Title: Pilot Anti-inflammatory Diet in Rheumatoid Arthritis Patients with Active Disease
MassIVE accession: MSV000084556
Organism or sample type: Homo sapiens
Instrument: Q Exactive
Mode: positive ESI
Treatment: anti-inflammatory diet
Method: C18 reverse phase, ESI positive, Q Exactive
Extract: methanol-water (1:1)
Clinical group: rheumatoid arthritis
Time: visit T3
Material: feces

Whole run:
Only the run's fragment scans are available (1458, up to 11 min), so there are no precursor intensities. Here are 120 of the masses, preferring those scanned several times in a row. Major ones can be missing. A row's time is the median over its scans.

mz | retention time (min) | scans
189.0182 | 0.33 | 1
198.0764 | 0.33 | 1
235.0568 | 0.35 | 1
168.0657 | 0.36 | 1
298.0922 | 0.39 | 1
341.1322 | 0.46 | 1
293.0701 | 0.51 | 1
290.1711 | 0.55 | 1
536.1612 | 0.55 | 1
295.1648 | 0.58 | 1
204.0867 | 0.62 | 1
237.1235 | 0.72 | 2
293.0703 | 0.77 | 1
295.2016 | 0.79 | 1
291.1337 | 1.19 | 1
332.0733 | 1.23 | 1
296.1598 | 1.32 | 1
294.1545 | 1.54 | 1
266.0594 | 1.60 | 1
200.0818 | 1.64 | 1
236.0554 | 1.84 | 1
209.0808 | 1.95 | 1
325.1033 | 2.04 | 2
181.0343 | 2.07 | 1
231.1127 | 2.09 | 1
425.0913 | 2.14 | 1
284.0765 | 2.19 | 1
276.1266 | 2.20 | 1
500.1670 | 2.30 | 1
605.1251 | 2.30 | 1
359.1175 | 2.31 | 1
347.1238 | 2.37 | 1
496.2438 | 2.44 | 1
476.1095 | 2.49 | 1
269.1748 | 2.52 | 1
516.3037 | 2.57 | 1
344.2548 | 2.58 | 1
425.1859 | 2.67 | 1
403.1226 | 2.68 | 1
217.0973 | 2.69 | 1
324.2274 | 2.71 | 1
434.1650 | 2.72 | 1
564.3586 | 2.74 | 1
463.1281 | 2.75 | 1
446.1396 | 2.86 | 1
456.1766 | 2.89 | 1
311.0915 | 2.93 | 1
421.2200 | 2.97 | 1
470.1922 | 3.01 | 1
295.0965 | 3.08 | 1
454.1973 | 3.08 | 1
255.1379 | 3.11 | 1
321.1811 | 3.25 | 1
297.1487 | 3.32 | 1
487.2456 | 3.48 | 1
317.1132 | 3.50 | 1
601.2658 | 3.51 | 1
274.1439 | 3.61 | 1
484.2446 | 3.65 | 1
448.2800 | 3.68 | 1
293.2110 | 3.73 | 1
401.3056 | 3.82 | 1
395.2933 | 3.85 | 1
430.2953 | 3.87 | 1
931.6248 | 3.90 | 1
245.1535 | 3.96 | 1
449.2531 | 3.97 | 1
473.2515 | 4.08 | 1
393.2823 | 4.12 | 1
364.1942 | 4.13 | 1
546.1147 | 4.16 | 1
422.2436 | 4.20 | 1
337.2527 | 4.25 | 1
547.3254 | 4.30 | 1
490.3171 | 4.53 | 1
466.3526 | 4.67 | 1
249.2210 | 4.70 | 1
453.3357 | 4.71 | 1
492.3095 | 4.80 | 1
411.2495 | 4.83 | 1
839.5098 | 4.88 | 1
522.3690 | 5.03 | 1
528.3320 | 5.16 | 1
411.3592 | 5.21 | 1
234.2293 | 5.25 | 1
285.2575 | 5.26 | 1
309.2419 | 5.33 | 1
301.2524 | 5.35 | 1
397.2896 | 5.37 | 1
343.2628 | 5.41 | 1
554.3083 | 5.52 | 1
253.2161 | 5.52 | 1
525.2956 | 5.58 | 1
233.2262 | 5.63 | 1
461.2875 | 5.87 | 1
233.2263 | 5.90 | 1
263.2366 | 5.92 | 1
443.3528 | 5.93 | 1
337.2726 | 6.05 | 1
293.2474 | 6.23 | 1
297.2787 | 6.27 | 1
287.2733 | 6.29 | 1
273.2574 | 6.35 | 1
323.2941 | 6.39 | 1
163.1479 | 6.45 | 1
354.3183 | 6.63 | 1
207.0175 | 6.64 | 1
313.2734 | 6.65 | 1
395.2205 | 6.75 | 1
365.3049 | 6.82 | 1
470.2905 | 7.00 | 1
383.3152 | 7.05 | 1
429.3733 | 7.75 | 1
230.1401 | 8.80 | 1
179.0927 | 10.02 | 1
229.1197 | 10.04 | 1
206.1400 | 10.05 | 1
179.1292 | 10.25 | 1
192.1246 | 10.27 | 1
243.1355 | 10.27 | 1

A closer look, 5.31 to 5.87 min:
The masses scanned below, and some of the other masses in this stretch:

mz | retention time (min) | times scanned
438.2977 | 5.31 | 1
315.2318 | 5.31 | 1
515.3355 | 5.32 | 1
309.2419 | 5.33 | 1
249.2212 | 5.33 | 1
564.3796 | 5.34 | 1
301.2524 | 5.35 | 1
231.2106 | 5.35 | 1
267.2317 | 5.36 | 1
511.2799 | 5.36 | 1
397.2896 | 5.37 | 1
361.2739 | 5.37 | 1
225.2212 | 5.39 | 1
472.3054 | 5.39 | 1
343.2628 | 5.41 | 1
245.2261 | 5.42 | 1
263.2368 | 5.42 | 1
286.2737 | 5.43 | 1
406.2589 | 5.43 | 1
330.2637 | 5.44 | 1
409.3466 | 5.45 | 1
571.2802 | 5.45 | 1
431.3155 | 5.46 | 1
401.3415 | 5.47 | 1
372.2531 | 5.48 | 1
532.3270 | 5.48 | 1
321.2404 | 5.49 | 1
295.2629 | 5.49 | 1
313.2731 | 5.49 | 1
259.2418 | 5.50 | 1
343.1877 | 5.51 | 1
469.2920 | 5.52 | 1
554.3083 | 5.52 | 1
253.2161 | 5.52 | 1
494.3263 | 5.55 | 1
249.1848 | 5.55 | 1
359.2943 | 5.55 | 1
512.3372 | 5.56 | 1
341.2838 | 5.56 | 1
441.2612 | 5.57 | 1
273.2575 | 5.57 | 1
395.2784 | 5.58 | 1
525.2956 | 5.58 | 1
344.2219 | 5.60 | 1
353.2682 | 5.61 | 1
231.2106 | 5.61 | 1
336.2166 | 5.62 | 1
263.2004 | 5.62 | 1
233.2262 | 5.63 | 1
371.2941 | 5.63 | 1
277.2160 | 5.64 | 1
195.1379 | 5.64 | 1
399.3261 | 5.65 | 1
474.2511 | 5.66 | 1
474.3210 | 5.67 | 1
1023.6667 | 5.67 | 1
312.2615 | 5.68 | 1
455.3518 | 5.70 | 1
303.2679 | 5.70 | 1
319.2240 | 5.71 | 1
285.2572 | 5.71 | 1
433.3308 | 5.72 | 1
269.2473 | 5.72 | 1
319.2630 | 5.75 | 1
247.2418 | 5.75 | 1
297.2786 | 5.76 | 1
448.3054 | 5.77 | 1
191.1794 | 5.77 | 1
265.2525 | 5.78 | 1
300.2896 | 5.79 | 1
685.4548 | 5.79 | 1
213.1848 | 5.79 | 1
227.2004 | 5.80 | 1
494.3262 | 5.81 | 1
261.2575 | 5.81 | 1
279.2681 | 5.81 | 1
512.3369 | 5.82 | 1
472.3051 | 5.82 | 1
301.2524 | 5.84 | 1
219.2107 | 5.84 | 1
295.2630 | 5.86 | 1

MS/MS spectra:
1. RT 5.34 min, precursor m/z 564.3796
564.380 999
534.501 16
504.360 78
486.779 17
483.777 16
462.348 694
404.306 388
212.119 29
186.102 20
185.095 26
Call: Ion formula probably C34H50N3O4+.
Assigned peaks:
  212.119 = C13H14N3+
  404.306 = C27H38N3+ loss of C7H12O4
  462.348 = C30H44N3O+ loss of C4H6O3
  504.360 = C32H46N3O2+ loss of C2H4O2
  564.380 = C34H50N3O4+ (precursor)

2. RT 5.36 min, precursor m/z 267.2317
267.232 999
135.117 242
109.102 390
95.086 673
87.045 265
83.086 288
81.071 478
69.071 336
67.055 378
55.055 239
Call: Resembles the [M+H-H2O]+ spectrum of FA 18:1 (m/z 265.2526); the precursor differs by +O -CH2. Ion formula C17H31O2+. The link is tentative.
Assigned peaks:
  55.055 = C4H7+
  67.055 = C5H7+
  69.071 = C5H9+ loss of C12H22O2
  81.071 = C6H9+ loss of C11H22O2
  83.086 = C6H11+ loss of C11H20O2
  87.045 = C4H7O2+ loss of C13H24
  95.086 = C7H11+ loss of C10H20O2
  109.102 = C8H13+ loss of C9H18O2
  135.117 = C10H15+ loss of C7H16O2
  267.232 = C17H31O2+ (precursor)

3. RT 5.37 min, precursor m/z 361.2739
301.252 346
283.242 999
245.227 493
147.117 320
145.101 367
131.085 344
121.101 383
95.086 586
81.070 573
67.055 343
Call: Level 3: related to the [M+H]+ ion of Pregnenolone acetate, CC(=O)OC1CCC2(C)C(=CCC3C2CCC2(C)C(C(C)=O)CCC32)C1, with +H2 (+2.0157 Da). Likely C23H36O3, observed as [M+H]+. The scaffold is a hypothesis.
Assigned peaks:
  67.055 = C5H7+
  81.070 = C6H9+
  95.086 = C7H11+
  121.101 = C9H13+
  131.085 = C10H11+
  145.101 = C11H13+
  147.117 = C11H15+
  283.242 = C21H31+ loss of C2H6O3
  301.252 = C21H33O+ loss of C2H4O2

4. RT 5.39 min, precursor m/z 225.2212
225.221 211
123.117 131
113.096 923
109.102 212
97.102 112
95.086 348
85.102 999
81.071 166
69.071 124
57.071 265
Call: The ion is C15H29O+.
Assigned peaks:
  57.071 = C4H9+ loss of C11H20O
  69.071 = C5H9+ loss of C10H20O
  81.071 = C6H9+ loss of C9H20O
  85.102 = C6H13+ loss of C9H16O
  95.086 = C7H11+ loss of C8H18O
  97.102 = C7H13+ loss of C8H16O
  109.102 = C8H13+ loss of C7H16O
  113.096 = C7H13O+ loss of C8H16
  123.117 = C9H15+ loss of C6H14O
  225.221 = C15H29O+ (precursor)

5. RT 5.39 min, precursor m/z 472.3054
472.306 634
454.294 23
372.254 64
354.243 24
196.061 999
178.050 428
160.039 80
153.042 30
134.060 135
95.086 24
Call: Best formula C28H41NO5 as [M+H]+; not identified further.
Assigned peaks:
  134.060 = C8H8NO+
  160.039 = C9H6NO2+
  178.050 = C9H8NO3+
  196.061 = C9H10NO4+
  372.254 = C23H34NO3+ loss of C5H8O2
  472.306 = C28H42NO5+ (precursor)

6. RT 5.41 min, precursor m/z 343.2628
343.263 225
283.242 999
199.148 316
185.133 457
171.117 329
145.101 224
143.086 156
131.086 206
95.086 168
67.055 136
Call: Comes out with scan 3, and the two masses fit one molecule, C23H36O3, as [M+H]+ there and [M+H-H2O]+ here. So this ion is probably C23H35O2+.
Chance of each structure for C23H38O4 [M+H-2H2O]+:
  Meteneprost, C=C1CC(O)C(C=CC(O)C(C)(C)CCCC)C1CC=CCCCC(=O)O: 0.11
  none of these: 0.89
Assigned peaks:
  67.055 = C5H7+
  95.086 = C7H11+
  131.086 = C10H11+
  143.086 = C11H11+
  145.101 = C11H13+ loss of C12H22O2
  171.117 = C13H15+ loss of C10H20O2
  185.133 = C14H17+ loss of C9H18O2
  199.148 = C15H19+ loss of C8H16O2
  283.242 = C21H31+ loss of C2H4O2
  343.263 = C23H35O2+ (precursor)

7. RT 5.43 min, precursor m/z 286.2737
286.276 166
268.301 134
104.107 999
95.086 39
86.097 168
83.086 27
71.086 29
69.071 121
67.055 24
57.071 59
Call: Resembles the [M+H]+ spectrum of Lauric isopropanolamide (CCCCCCCCCCCC(=O)NCC(C)O, m/z 258.2428); the precursor differs by +C2H4. Ion C17H36NO2+, neutral C17H35NO2. The scaffold is a hypothesis.
Assigned peaks:
  57.071 = C4H9+
  67.055 = C5H7+
  69.071 = C5H9+
  71.086 = C5H11+
  83.086 = C6H11+
  86.097 = C5H12N+
  95.086 = C7H11+
  104.107 = C5H14NO+ loss of C12H22O
  286.276 = C17H36NO2+ (precursor)

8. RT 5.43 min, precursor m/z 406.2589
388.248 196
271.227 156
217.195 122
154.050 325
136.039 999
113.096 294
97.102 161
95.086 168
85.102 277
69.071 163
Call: C23H36NO5+; most likely C23H35NO5 as [M+H]+. No structure assigned. Likely class: Benzene and substituted derivatives.
Assigned peaks:
  69.071 = C5H9+
  85.102 = C6H13+
  95.086 = C7H11+
  97.102 = C7H13+
  113.096 = C7H13O+
  136.039 = C7H6NO2+
  154.050 = C7H8NO3+
  217.195 = C16H25+ loss of C7H11NO5
  271.227 = C16H31O3+ loss of C7H5NO2
  388.248 = C23H34NO4+ loss of H2O

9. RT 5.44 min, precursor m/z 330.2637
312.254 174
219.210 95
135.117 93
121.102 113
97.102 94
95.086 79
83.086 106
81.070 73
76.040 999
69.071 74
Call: Neutral formula C18H35NO4 ([M+H]+); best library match 3-hydroxyhexadecanoyl glycine, SMILES CCCCCCCCCCCCCC(O)CC(=O)NCC(=O)O. Branching and double-bond position are not determined by this spectrum.
Assigned peaks:
  69.071 = C5H9+
  76.040 = C2H6NO2+
  81.070 = C6H9+
  83.086 = C6H11+
  95.086 = C7H11+
  97.102 = C7H13+
  121.102 = C9H13+
  135.117 = C10H15+
  219.210 = C16H27+
  312.254 = C18H34NO3+ loss of H2O

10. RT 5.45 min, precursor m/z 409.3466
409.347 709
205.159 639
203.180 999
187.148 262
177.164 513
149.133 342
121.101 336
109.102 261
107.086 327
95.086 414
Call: The ion is C29H45O+. Likely class: Prenol lipids.
Assigned peaks:
  95.086 = C7H11+
  107.086 = C8H11+
  109.102 = C8H13+
  121.101 = C9H13+
  149.133 = C11H17+
  177.164 = C13H21+
  187.148 = C14H19+
  203.180 = C15H23+
  205.159 = C14H21O+
  409.347 = C29H45O+ (precursor)

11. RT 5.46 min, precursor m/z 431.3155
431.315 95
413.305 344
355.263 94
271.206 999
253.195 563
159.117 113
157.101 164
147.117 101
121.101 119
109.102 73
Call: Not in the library, but it fragments like diosgenin (CC1CCC2(OC1)OC1CC3C4CC=C5CC(O)CCC5(C)C4CCC3(C)C1C2C) offset by +15.9949 = +O. So [M+H]+ of C27H42O4. Most simply an extra oxygen (hydroxylated or oxidized form), position undetermined. Treat the relationship as a lead only.
Assigned peaks:
  109.102 = C8H13+
  121.101 = C9H13+
  147.117 = C11H15+
  157.101 = C12H13+
  159.117 = C12H15+
  253.195 = C19H25+ loss of C8H18O4
  271.206 = C19H27O+ loss of C8H16O3
  431.315 = C27H43O4+ (precursor)

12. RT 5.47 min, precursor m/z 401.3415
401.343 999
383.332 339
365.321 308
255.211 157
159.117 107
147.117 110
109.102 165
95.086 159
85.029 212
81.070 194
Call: The ion is C27H45O2+. Likely class: Steroids and steroid derivatives.
Assigned peaks:
  81.070 = C6H9+
  85.029 = C4H5O2+
  95.086 = C7H11+
  109.102 = C8H13+
  147.117 = C11H15+
  159.117 = C12H15+
  255.211 = C19H27+ loss of C8H18O2
  365.321 = C27H41+ loss of 2 H2O
  383.332 = C27H43O+ loss of H2O
  401.343 = C27H45O2+ (precursor)

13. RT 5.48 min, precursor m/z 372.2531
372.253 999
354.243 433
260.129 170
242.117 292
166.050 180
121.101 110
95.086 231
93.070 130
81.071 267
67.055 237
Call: The ion is C23H34NO3+.
Assigned peaks:
  67.055 = C5H7+
  81.071 = C6H9+
  93.070 = C7H9+
  95.086 = C7H11+
  121.101 = C9H13+
  166.050 = C8H8NO3+
  242.117 = C15H16NO2+ loss of C8H18O
  260.129 = C15H18NO3+ loss of C8H16
  354.243 = C23H32NO2+ loss of H2O
  372.253 = C23H34NO3+ (precursor)

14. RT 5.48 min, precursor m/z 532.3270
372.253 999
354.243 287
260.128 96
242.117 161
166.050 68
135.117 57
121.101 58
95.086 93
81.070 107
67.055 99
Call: The ion is C30H46NO7+.
Assigned peaks:
  67.055 = C5H7+
  81.070 = C6H9+
  95.086 = C7H11+
  121.101 = C9H13+
  135.117 = C10H15+
  166.050 = C8H8NO3+
  242.117 = C15H16NO2+
  260.128 = C15H18NO3+
  354.243 = C23H32NO2+ loss of C7H14O5
  372.253 = C23H34NO3+ loss of C7H12O4

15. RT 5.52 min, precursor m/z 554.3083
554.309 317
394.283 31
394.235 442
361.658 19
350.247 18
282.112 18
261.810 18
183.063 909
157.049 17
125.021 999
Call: Ion formula probably C30H45NNaO7+. Another ion of the same compound would help confirm this.
Assigned peaks:
  125.021 = C4H6NaO3+
  183.063 = C7H12NaO4+
  394.235 = C23H33NNaO3+ loss of C7H12O4
  554.309 = C30H45NNaO7+ (precursor)

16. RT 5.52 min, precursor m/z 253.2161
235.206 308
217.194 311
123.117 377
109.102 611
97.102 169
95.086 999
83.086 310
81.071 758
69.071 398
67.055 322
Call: The ion is C16H29O2+. Likely class: Fatty Acyls.
Assigned peaks:
  67.055 = C5H7+ loss of C11H22O2
  69.071 = C5H9+ loss of C11H20O2
  81.071 = C6H9+ loss of C10H20O2
  83.086 = C6H11+ loss of C10H18O2
  95.086 = C7H11+ loss of C9H18O2
  97.102 = C7H13+ loss of C9H16O2
  109.102 = C8H13+ loss of C8H16O2
  123.117 = C9H15+ loss of C7H14O2
  217.194 = C16H25+ loss of 2 H2O
  235.206 = C16H27O+ loss of H2O

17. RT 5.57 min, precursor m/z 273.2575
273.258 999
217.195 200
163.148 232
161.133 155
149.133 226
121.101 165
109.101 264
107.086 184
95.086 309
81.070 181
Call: The ion is C20H33+.
Assigned peaks:
  81.070 = C6H9+ loss of C14H24
  95.086 = C7H11+ loss of C13H22
  107.086 = C8H11+ loss of C12H22
  109.101 = C8H13+ loss of C12H20
  121.101 = C9H13+ loss of C11H20
  149.133 = C11H17+ loss of C9H16
  161.133 = C12H17+ loss of C8H16
  163.148 = C12H19+ loss of C8H14
  217.195 = C16H25+ loss of C4H8
  273.258 = C20H33+ (precursor)

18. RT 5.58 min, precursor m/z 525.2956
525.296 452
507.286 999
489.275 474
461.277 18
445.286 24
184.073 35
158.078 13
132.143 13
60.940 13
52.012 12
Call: Ion formula probably C30H41N2O6+.
Assigned peaks:
  489.275 = C30H37N2O4+ loss of 2 H2O
  507.286 = C30H39N2O5+ loss of H2O
  525.296 = C30H41N2O6+ (precursor)

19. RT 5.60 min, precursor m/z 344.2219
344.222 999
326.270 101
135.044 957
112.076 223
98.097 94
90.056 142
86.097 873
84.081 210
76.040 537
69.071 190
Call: C21H30NO3+; most likely C21H29NO3 as [M+H]+. No structure assigned. Likely class: Benzodioxoles.
Assigned peaks:
  69.071 = C5H9+
  76.040 = C2H6NO2+
  84.081 = C5H10N+
  86.097 = C5H12N+
  90.056 = C3H8NO2+
  98.097 = C6H12N+
  112.076 = C6H10NO+
  135.044 = C8H7O2+
  344.222 = C21H30NO3+ (precursor)

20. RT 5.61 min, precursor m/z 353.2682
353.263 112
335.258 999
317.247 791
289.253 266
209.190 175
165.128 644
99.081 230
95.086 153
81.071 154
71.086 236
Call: C21H37O4+; most likely C21H36O4 as [M+H]+. No structure assigned.
Assigned peaks:
  71.086 = C5H11+
  81.071 = C6H9+
  95.086 = C7H11+
  99.081 = C6H11O+
  165.128 = C11H17O+ loss of C10H20O3
  209.190 = C14H25O+ loss of C7H12O3
  289.253 = C20H33O+ loss of CH2O2 + H2O
  317.247 = C21H33O2+ loss of 2 H2O
  335.258 = C21H35O3+ loss of H2O

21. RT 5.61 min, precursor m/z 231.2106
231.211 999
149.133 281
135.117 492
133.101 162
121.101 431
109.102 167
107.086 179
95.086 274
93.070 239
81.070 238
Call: The ion is C17H27+.
Assigned peaks:
  81.070 = C6H9+ loss of C11H18
  93.070 = C7H9+ loss of C10H18
  95.086 = C7H11+ loss of C10H16
  107.086 = C8H11+ loss of C9H16
  109.102 = C8H13+ loss of C9H14
  121.101 = C9H13+ loss of C8H14
  133.101 = C10H13+ loss of C7H14
  135.117 = C10H15+ loss of C7H12
  149.133 = C11H17+ loss of C6H10
  231.211 = C17H27+ (precursor)

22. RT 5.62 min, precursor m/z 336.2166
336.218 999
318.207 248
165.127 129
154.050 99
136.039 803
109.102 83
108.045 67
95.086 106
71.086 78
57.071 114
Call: Tentatively 5-(dodecanoylamino)-2-hydroxybenzoic acid, CCCCCCCCCCCC(=O)Nc1ccc(O)c(C(=O)O)c1 or a related isomer (C19H29NO4, [M+H]+). Likely class: Benzene and substituted derivatives.
Assigned peaks:
  57.071 = C4H9+
  71.086 = C5H11+
  95.086 = C7H11+
  108.045 = C6H6NO+
  109.102 = C8H13+
  136.039 = C7H6NO2+
  154.050 = C7H8NO3+ loss of C12H22O
  165.127 = C11H17O+ loss of C8H13NO3
  318.207 = C19H28NO3+ loss of H2O
  336.218 = C19H30NO4+ (precursor)

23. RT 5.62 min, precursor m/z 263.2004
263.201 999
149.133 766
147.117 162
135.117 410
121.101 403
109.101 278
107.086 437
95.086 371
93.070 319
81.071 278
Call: Level 3: related to the [M+H-H2O]+ ion of 4-hydroxy-6-[2-(2-methyl-1,2,4a,5,6,7,8,8a-octahydronaphthalen-1-yl)ethyl]oxan-2-one, CC1C=CC2CCCCC2C1CCC1CC(O)CC(=O)O1, with -C (-12.0000 Da). That gives C17H27O2+. The scaffold is a hypothesis.
Assigned peaks:
  81.071 = C6H9+ loss of C11H18O2
  93.070 = C7H9+ loss of C10H18O2
  95.086 = C7H11+ loss of C10H16O2
  107.086 = C8H11+ loss of C9H16O2
  109.101 = C8H13+ loss of C9H14O2
  121.101 = C9H13+ loss of C8H14O2
  135.117 = C10H15+ loss of C7H12O2
  147.117 = C11H15+ loss of C6H12O2
  149.133 = C11H17+ loss of C6H10O2
  263.201 = C17H27O2+ (precursor)

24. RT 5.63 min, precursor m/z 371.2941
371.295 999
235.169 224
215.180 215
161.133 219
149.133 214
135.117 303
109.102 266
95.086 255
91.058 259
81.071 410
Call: Likely Methyl Deoxycholate, COC(=O)CCC(C)C1CCC2C3CCC4CC(O)CCC4(C)C3CC(O)C12C or a close isomer (C25H42O4, [M+H-2H2O]+). Likely class: Steroids and steroid derivatives.
Chance of each structure:
  Methyl Deoxycholate, COC(=O)CCC(C)C1CCC2C3CCC4CC(O)CCC4(C)C3CC(O)C12C as [M+H-2H2O]+: 0.48
  COC(=O)CCC(C)C1CCC2C3C(O)CC4CC(O)CCC4(C)C3CCC12C as [M+H-2H2O]+: 0.06
  COC(=O)CCC(C)C1CCC2C3CCC4C=CCCC4(C)C3CC(O)C12C as [M+H-H2O]+: 0.05
  COC(=O)CCC(C)C1CCC2C3CCC4CC(O)CCC4(C)C3C(O)CC12C as [M+H-2H2O]+: 0.05
  CC(CCC(=O)O)C1(C)CCC2C3C(O)CC4CC(O)CCC4(C)C3CCC21C as [M+H-2H2O]+: 0.03
  none of these: 0.33
Assigned peaks:
  81.071 = C6H9+
  95.086 = C7H11+
  109.102 = C8H13+
  135.117 = C10H15+
  149.133 = C11H17+
  161.133 = C12H17+
  215.180 = C16H23+ loss of C9H16O2
  235.169 = C15H23O2+ loss of C10H16
  371.295 = C25H39O2+ (precursor)

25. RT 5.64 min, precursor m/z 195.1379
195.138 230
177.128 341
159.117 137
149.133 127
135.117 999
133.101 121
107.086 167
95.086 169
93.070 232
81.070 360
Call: The ion is C12H19O2+.
Assigned peaks:
  81.070 = C6H9+ loss of C6H10O2
  93.070 = C7H9+ loss of C5H10O2
  95.086 = C7H11+ loss of C5H8O2
  107.086 = C8H11+ loss of C4H8O2
  133.101 = C10H13+ loss of C2H6O2
  135.117 = C10H15+ loss of C2H4O2
  149.133 = C11H17+ loss of CH2O2
  159.117 = C12H15+ loss of 2 H2O
  177.128 = C12H17O+ loss of H2O
  195.138 = C12H19O2+ (precursor)

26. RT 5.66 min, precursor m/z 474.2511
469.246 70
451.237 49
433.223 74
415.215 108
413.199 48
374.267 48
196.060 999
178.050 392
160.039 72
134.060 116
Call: Formula candidates: C23H40NO7S+ 0.12. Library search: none.

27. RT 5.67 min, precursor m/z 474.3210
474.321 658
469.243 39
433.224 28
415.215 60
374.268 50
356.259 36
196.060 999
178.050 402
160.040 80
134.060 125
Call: Formula C28H43NO5 ([M+H]+), rings plus double bonds: 8. No structure assigned.
Assigned peaks:
  134.060 = C8H8NO+
  160.040 = C9H6NO2+
  178.050 = C9H8NO3+
  196.060 = C9H10NO4+
  474.321 = C28H44NO5+ (precursor)

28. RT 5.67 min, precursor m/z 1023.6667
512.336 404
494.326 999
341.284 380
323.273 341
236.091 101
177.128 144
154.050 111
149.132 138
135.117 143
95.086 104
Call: The ion is C62H91N2O10+.
Assigned peaks:
  95.086 = C7H11+
  135.117 = C10H15+
  149.132 = C11H17+
  154.050 = C7H8NO3+
  177.128 = C12H17O+
  236.091 = C12H14NO4+
  323.273 = C24H35+
  341.284 = C24H37O+
  494.326 = C31H44NO4+
  512.336 = C31H46NO5+

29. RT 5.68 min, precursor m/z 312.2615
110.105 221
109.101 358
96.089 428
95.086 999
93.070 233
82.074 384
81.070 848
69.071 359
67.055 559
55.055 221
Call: Ion formula probably C19H35O3+. The selected precursor is its M+1 isotope peak.

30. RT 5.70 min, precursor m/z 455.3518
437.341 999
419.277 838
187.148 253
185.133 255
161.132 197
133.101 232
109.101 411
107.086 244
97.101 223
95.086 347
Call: The ion is C30H47O3+.
Chance of each structure:
  Ganoderic Acid Y, CC(=CCCC(C)C1CCC2(C)C3=CCC4C(C)(CCC(O)C4(C)C)C3=CCC12C)C(=O)O as [M+H]+: 0.07
  CC(C)(O)CCCC(C(=O)O)C1CCC2(C)C3=CCC4C(C)(CCC(O)C4(C)C)C3=CCC12C as [M+H-H2O]+: 0.05
  3-epidehydrotrametenolic acid, CC(C)=CCCC(C(=O)O)C1CCC2(C)C3=CCC4C(C)(CCC(O)C4(C)C)C3=CCC12C as [M+H]+: 0.04
  none of these: 0.84
Assigned peaks:
  95.086 = C7H11+
  97.101 = C7H13+
  107.086 = C8H11+
  109.101 = C8H13+
  133.101 = C10H13+
  161.132 = C12H17+
  185.133 = C14H17+
  187.148 = C14H19+
  437.341 = C30H45O2+ loss of H2O

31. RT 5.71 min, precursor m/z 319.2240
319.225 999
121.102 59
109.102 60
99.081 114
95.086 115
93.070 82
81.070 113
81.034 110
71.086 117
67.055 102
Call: The ion is C18H32NaO3+. Another ion of the same compound would help confirm this.
Assigned peaks:
  67.055 = C5H7+
  71.086 = C5H11+
  81.034 = C5H5O+
  81.070 = C6H9+
  93.070 = C7H9+
  95.086 = C7H11+
  99.081 = C6H11O+
  109.102 = C8H13+
  121.102 = C9H13+ loss of C9H19NaO3
  319.225 = C18H32NaO3+ (precursor)

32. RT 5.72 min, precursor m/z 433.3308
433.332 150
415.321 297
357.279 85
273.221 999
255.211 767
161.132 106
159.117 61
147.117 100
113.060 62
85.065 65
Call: Tentatively Barbourgenin, CC1C2C(CC3C4CCC5CC(O)CCC5(C)C4CCC32C)OC12CCC(CO)CO2 or a related isomer (C27H44O4, [M+H]+).
Chance of each structure for C27H44O4 [M+H]+:
  Barbourgenin, CC1C2C(CC3C4CCC5CC(O)CCC5(C)C4CCC32C)OC12CCC(CO)CO2: 0.05
  CC1C2C(CC3C4CCC5CC(O)CCC5(C)C4CCC32C)OC12CCC(C)(O)CO2: 0.05
  CC1COC2(OC3CC4C5CCC6CC(O)CCC6(C)C5CCC4(C)C3C2C)C(O)C1: 0.04
  CC1COC(C2(O)OC3CC4C5CCC6CC(O)CCC6(C)C5CCC4(C)C3C2C)C1: 0.03
  none of these: 0.83
Assigned peaks:
  85.065 = C5H9O+
  113.060 = C6H9O2+
  147.117 = C11H15+
  159.117 = C12H15+
  161.132 = C12H17+
  255.211 = C19H27+ loss of C8H18O4
  273.221 = C19H29O+ loss of C8H16O3
  357.279 = C24H37O2+ loss of C3H8O2
  415.321 = C27H43O3+ loss of H2O
  433.332 = C27H45O4+ (precursor)

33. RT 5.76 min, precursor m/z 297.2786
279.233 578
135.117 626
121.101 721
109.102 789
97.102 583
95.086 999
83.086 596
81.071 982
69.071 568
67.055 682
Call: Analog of FA 22:1; mass difference -42.0470, -C3H6. That gives C19H36O2 ([M+H]+). Probably C3H6 fewer (shorter chain); the site is not known. The formula is firmer than the structure.
Assigned peaks:
  67.055 = C5H7+
  69.071 = C5H9+
  81.071 = C6H9+
  83.086 = C6H11+
  95.086 = C7H11+
  97.102 = C7H13+
  109.102 = C8H13+ loss of C11H24O2
  121.101 = C9H13+
  135.117 = C10H15+

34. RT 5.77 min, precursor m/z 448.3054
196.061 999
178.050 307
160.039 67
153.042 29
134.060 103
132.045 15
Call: The ion is C26H42NO5+.
Assigned peaks:
  134.060 = C8H8NO+
  160.039 = C9H6NO2+
  178.050 = C9H8NO3+
  196.061 = C9H10NO4+

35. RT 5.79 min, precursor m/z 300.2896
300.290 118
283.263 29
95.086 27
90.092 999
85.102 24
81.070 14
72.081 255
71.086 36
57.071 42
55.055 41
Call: C18H38NO2+; most likely C18H37NO2 as [M+H]+. No structure assigned.
Assigned peaks:
  55.055 = C4H7+
  57.071 = C4H9+
  72.081 = C4H10N+
  90.092 = C4H12NO+
  300.290 = C18H38NO2+ (precursor)

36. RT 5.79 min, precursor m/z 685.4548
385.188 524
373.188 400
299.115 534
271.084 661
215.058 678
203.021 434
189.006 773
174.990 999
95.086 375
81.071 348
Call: Fragments with one fitting formula: 95.086 C7H11+, 81.071 C6H9+. Formula candidates: C36H66N2O8P+ 0.15. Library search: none.

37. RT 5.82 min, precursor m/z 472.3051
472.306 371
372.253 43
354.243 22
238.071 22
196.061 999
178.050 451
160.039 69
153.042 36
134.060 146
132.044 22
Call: Ion C28H42NO5+; neutral C28H41NO5, RDBE 9; structure open.
Assigned peaks:
  134.060 = C8H8NO+
  160.039 = C9H6NO2+
  178.050 = C9H8NO3+
  196.061 = C9H10NO4+
  372.253 = C23H34NO3+ loss of C5H8O2
  472.306 = C28H42NO5+ (precursor)

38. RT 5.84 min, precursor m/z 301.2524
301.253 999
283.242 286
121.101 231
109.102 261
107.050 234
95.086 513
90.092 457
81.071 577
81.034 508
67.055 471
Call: The ion is C21H33O+.
Chance of each structure:
  2-[(1E,8Z,11Z)-heptadeca-1,8,11-trienyl]furan, CCCCCC=CCC=CCCCCCC=Cc1ccco1 as [M+H]+: 0.44
  1,4-Epoxy-16-hydroxyheneicos-1,3,12,14-tetraene, CCCCCC(O)C=CC=CCCCCCCCc1ccco1 as [M+H-H2O]+: 0.09
  none of these: 0.47
Assigned peaks:
  67.055 = C5H7+
  81.034 = C5H5O+
  81.071 = C6H9+
  95.086 = C7H11+
  107.050 = C7H7O+ loss of C14H26
  109.102 = C8H13+ loss of C13H20O
  121.101 = C9H13+ loss of C12H20O
  283.242 = C21H31+ loss of H2O
  301.253 = C21H33O+ (precursor)

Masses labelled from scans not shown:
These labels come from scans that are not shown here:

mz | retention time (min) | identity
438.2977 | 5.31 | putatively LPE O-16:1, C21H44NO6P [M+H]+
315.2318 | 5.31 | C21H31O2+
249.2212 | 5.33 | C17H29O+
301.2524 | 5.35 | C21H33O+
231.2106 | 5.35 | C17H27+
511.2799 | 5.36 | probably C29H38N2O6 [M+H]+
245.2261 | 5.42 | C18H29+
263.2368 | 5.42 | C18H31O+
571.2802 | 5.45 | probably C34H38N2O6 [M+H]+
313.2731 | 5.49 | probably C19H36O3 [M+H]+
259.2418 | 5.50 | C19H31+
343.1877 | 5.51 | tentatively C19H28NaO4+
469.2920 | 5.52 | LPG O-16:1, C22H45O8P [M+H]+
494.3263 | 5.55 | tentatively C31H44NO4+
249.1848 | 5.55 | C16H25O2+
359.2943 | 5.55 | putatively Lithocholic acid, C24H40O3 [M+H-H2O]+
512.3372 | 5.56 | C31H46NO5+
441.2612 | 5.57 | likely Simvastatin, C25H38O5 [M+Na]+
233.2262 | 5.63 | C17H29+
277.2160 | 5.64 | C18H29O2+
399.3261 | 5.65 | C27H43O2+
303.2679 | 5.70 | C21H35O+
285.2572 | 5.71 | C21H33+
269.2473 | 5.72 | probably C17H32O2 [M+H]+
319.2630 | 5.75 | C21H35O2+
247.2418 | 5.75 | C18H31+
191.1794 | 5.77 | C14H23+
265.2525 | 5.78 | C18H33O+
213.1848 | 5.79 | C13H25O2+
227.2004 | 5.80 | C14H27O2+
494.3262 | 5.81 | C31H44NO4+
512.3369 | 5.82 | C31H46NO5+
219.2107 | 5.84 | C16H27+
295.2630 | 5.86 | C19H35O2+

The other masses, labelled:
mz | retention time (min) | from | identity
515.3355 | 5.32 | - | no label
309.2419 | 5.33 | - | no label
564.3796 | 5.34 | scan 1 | tentatively C34H50N3O4+
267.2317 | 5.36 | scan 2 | C17H31O2+
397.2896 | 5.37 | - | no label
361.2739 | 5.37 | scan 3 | probably C23H36O3 [M+H]+
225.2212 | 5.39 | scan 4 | C15H29O+
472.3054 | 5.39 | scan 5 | probably C28H41NO5 [M+H]+
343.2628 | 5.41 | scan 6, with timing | probably [M+H-H2O]+ of the molecule that gives 361.2739 (C23H36O3)
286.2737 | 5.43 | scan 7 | probably C17H35NO2 [M+H]+
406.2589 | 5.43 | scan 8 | probably C23H35NO5 [M+H]+
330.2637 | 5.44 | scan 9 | putatively 3-hydroxyhexadecanoyl glycine or an isomer, C18H35NO4 [M+H]+
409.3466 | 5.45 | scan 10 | C29H45O+
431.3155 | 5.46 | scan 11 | probably C27H42O4 [M+H]+
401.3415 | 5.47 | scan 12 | C27H45O2+
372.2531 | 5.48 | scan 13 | C23H34NO3+
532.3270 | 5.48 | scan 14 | C30H46NO7+
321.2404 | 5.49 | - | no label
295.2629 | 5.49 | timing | probably [M+H-H2O]+ of the molecule that gives 313.2731 (C19H36O3)
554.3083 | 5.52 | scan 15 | tentatively C30H45NNaO7+
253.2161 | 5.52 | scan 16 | C16H29O2+
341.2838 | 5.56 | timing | probably [M+H-2H2O]+ of the molecule that gives 359.2943 (putatively Lithocholic acid)
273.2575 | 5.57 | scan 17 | C20H33+
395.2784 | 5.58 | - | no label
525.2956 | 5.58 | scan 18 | tentatively C30H41N2O6+
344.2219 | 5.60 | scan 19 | probably C21H29NO3 [M+H]+
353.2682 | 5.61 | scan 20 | probably C21H36O4 [M+H]+
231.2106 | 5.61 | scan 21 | C17H27+
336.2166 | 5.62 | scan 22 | tentatively 5-(dodecanoylamino)-2-hydroxybenzoic acid or an isomer, C19H29NO4 [M+H]+
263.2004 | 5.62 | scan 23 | C17H27O2+
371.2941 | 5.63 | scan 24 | likely Methyl Deoxycholate or an isomer, C25H42O4 [M+H-2H2O]+
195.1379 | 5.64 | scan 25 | C12H19O2+
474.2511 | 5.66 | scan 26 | no label
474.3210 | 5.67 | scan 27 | probably C28H43NO5 [M+H]+
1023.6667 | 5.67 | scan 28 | C62H91N2O10+
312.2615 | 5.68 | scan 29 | perhaps an isotope peak of C19H35O3+
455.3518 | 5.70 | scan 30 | C30H47O3+
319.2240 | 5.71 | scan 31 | probably C18H32NaO3+
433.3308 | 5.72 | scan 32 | tentatively Barbourgenin or an isomer, C27H44O4 [M+H]+
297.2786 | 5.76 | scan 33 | probably C19H36O2 [M+H]+
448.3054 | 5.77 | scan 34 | C26H42NO5+
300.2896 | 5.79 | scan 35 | probably C18H37NO2 [M+H]+
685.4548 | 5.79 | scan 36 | no label
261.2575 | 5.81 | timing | probably [M+H-2H2O]+ of the molecule that gives 297.2786 (C19H36O2)
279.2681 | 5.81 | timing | probably [M+H-H2O]+ of the molecule that gives 297.2786 (C19H36O2)
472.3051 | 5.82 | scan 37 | C28H42NO5+
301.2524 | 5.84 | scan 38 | C21H33O+

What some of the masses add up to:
- At 5.37 min, 2 masses probably come from one molecule, C23H36O3: 361.2739 [M+H]+ and 343.2628 [M+H-H2O]+.
- At 5.49 min, 2 masses probably come from one molecule, C19H36O3: 313.2731 [M+H]+ and 295.2629 [M+H-H2O]+.
- At 5.55 min, 2 masses probably come from one molecule, putatively Lithocholic acid (C24H40O3): 359.2943 [M+H-H2O]+ and 341.2838 [M+H-2H2O]+.
- At 5.76 min, 3 masses probably come from one molecule, C19H36O2: 297.2786 [M+H]+, 279.2681 [M+H-H2O]+ and 261.2575 [M+H-2H2O]+.